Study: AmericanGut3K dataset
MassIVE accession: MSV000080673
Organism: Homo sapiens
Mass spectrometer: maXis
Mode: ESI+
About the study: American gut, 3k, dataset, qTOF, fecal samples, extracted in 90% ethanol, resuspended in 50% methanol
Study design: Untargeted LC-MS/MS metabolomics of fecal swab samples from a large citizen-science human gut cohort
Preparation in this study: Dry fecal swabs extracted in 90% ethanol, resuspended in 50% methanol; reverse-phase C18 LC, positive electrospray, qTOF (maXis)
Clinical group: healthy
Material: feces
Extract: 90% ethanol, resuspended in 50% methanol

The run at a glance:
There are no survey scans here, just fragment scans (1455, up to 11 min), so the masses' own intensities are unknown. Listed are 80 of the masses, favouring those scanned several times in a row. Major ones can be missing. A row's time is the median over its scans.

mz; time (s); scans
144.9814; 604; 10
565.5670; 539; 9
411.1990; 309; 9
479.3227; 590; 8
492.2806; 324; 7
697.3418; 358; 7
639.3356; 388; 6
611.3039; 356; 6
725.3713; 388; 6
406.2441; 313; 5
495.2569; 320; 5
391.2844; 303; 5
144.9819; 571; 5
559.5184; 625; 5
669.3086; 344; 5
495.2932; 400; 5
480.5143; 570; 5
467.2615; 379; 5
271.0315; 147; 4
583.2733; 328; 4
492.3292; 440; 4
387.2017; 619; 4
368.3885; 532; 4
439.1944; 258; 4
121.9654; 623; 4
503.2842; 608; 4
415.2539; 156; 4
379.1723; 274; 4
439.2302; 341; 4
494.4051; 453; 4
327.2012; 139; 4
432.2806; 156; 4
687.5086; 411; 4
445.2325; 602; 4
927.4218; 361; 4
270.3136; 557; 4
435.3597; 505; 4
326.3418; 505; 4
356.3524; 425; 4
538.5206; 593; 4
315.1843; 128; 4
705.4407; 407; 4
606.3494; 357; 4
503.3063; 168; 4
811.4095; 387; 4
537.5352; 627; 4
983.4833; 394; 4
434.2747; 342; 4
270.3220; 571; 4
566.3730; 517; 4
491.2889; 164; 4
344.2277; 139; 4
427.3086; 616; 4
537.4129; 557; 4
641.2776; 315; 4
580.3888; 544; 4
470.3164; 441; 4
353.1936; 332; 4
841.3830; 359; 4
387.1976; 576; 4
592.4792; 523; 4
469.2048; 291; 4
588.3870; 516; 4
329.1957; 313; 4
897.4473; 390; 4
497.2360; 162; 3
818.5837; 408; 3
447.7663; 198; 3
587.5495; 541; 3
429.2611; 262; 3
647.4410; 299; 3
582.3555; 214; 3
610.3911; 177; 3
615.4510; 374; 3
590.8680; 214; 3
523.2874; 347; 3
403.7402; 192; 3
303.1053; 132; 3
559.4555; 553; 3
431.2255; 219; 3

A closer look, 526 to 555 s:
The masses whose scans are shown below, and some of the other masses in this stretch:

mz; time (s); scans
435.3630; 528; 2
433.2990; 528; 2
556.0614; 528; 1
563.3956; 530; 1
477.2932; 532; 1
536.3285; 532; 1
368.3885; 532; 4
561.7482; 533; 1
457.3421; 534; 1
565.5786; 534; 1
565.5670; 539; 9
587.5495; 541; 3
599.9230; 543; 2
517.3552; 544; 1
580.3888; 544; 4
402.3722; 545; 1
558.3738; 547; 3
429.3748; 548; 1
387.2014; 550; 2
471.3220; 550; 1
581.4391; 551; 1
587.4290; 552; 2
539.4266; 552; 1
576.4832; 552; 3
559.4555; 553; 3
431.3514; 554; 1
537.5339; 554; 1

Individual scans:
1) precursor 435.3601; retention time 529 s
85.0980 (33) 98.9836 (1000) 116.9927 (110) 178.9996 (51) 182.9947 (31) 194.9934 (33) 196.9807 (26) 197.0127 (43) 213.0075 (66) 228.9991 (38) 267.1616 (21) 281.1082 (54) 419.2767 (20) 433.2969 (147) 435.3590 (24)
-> Tentatively Tris(2-ethylhexyl)phosphate, CCCCC(CC)COP(=O)(OCC(CC)CCCC)OCC(CC)CCCC (C24H51O4P, [M+H]+). (p = 0.64). Class: Organic phosphoric acids and derivatives.
Peak assignments:
  98.9836 H4O4P+
  435.3590 C24H52O4P+ precursor
Ranked candidates for C24H51O4P [M+H]+:
  Tris(2-ethylhexyl)phosphate, CCCCC(CC)COP(=O)(OCC(CC)CCCC)OCC(CC)CCCC: 64%
  dodecyl dihexyl phosphate, CCCCCCCCCCCCOP(=O)(OCCCCCC)OCCCCCC: 8%
  trioctyl phosphate, CCCCCCCCOP(=O)(OCCCCCCCC)OCCCCCCCC: 6%
  didodecyl hydrogen phosphate, CCCCCCCCCCCCOP(=O)(O)OCCCCCCCCCCCC: 3%
  not listed: 19%

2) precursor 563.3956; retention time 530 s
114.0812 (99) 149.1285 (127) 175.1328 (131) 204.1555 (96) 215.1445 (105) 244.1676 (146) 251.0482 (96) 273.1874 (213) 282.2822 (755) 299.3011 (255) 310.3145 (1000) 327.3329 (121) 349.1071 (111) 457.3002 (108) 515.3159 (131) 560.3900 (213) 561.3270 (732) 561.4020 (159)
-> Tentative composition C33H55O7+. A better scan would help confirm this. Much of the strong signal is not assigned to this ion.

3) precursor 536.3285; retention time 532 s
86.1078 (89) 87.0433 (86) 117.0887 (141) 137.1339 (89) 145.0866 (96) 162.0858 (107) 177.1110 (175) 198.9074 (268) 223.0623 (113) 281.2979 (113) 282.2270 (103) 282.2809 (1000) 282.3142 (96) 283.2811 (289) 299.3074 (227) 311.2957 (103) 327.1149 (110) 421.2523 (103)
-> Low-mass fragments fit 145.0866 C7H13O3+, 87.0433 C4H7O2+. Formula: undetermined. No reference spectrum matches.

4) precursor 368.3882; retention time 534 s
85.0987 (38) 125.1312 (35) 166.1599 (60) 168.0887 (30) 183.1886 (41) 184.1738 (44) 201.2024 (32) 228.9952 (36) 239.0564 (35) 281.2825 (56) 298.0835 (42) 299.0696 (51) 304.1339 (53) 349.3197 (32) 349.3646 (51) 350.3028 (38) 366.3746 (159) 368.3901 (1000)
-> Tentative composition C24H50NO+.

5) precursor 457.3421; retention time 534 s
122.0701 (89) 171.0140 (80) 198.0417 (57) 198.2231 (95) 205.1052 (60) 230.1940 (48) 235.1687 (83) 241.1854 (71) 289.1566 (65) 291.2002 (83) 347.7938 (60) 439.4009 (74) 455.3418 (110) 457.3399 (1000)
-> Tentative composition C28H45N2O3+. A better scan would help confirm this.

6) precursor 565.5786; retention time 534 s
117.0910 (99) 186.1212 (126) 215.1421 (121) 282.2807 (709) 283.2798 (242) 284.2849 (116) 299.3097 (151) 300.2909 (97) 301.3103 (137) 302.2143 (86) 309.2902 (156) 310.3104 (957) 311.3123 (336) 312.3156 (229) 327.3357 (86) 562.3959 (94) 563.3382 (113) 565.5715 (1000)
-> Formula: undetermined. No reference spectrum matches.

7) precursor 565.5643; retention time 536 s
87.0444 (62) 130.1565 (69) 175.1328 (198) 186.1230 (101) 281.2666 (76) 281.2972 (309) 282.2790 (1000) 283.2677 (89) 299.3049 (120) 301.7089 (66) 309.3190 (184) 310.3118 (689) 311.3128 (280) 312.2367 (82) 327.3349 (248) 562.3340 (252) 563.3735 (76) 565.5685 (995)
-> Tentative composition C36H73N2O2+. A better scan would help confirm this. (p = 0.82).
Peak assignments:
  87.0444 C4H7O2+
  282.2790 C18H36NO+
  299.3049 C18H39N2O+
  310.3118 C20H40NO+
  327.3349 C20H43N2O+
  565.5685 C36H73N2O2+ precursor
Ranked candidates for C36H72N2O2 [M+H]+:
  N-[2-(hexadecanoylamino)ethyl]octadecanamide, CCCCCCCCCCCCCCCCCC(=O)NCCNC(=O)CCCCCCCCCCCCCCC: 27%
  N-[4-(hexadecanoylamino)butyl]hexadecanamide, CCCCCCCCCCCCCCCC(=O)NCCCCNC(=O)CCCCCCCCCCCCCCC: 14%
  not listed: 59%

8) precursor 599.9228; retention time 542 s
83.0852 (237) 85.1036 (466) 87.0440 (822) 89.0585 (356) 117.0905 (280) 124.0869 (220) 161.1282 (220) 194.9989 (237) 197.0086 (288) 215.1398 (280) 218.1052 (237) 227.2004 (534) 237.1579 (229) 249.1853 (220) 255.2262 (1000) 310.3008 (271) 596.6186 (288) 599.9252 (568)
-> Low-mass fragments fit 89.0585 C4H9O2+, 87.0440 C4H7O2+, 83.0852 C6H11+. Possible markers: 89.0585 (polyethylene glycol unit). Formula: undetermined. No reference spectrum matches.

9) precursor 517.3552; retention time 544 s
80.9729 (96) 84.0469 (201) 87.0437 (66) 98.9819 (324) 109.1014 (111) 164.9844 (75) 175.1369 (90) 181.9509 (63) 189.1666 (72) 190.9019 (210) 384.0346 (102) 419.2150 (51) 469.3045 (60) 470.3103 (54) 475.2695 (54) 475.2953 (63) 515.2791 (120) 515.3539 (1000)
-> Low-mass fragments fit 109.1014 C8H13+, 87.0437 C4H7O2+. Formula: undetermined. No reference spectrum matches.

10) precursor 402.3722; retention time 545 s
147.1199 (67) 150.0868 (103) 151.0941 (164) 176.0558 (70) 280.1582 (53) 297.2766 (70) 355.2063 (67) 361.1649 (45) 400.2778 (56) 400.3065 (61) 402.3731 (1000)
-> Tentative composition C27H48NO+. A better scan would help confirm this.

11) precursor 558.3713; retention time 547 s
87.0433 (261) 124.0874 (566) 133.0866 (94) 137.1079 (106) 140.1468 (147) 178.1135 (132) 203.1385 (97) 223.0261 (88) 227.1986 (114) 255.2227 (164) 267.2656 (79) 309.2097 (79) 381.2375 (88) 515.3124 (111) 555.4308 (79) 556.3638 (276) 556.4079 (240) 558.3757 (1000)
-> Low-mass fragments fit 137.1079 C8H13N2+, 133.0866 C6H13O3+, 87.0433 C4H7O2+. Possible markers: 133.0866 (polyethylene glycol unit). Formula: undetermined. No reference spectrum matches.

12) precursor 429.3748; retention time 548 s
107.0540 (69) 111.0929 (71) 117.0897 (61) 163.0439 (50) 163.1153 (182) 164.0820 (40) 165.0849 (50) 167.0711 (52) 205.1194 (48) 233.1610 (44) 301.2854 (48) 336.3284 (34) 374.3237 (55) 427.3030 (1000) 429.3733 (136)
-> Ion formula C29H49O2+; adduct and structure open. A better scan would help confirm this. Much of the strong signal is not assigned to this ion.

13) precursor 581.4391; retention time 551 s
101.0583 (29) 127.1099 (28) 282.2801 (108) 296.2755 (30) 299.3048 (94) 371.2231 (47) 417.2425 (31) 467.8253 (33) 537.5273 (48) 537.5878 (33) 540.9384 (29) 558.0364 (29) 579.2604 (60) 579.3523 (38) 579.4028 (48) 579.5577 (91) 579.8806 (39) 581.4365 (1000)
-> Tentative composition C32H62NaO7+. A better scan would help confirm this.

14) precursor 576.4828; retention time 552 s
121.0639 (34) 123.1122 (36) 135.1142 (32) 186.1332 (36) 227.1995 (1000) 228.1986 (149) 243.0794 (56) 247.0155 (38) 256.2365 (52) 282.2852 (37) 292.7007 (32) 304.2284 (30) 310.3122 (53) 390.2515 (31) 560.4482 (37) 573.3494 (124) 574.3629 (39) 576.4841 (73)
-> Tentative composition C32H66NO7+. (p = 0.60).
Peak assignments:
  227.1995 C14H27O2+
  576.4841 C32H66NO7+ precursor

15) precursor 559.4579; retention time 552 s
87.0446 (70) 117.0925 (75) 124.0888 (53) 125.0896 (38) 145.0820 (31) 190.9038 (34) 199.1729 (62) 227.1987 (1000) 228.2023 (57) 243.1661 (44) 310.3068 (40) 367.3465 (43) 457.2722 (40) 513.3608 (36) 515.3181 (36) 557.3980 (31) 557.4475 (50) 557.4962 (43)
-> Tentative composition C32H63O7+. (p = 0.76).
Peak assignments:
  87.0446 C4H7O2+
  227.1987 C14H27O2+

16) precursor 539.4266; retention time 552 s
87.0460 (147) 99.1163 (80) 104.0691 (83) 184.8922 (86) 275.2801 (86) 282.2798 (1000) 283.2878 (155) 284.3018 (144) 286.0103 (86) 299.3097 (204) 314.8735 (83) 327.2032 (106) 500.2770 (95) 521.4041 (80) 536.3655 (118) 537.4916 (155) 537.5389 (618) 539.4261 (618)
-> Tentative composition C30H60NaO6+. Another ion of the same compound would help confirm this. Much of the strong signal is not assigned to this ion.

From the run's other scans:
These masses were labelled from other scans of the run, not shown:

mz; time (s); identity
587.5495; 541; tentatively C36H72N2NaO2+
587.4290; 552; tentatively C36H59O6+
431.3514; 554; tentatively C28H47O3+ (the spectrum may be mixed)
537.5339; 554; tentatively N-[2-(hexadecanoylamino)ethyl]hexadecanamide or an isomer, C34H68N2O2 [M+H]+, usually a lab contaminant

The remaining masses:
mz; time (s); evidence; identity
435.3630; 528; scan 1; tentatively Tris(2-ethylhexyl)phosphate, C24H51O4P [M+H]+, usually a lab contaminant
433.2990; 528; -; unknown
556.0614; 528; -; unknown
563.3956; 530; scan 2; tentatively C33H55O7+ (the spectrum may be mixed)
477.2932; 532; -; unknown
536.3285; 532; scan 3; unknown
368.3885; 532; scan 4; tentatively C24H50NO+
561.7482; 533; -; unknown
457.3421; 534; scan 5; tentatively C28H45N2O3+
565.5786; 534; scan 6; unknown
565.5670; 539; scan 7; tentatively C36H73N2O2+
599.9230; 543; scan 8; unknown
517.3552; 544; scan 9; unknown
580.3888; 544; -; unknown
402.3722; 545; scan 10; tentatively C27H48NO+
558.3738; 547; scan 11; unknown
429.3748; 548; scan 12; probably C29H49O2+ (the spectrum may be mixed)
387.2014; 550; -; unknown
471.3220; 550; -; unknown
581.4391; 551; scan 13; tentatively C32H62NaO7+
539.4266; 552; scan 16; tentatively C30H60NaO6+ (the spectrum may be mixed)
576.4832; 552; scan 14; tentatively C32H66NO7+
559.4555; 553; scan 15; tentatively C32H63O7+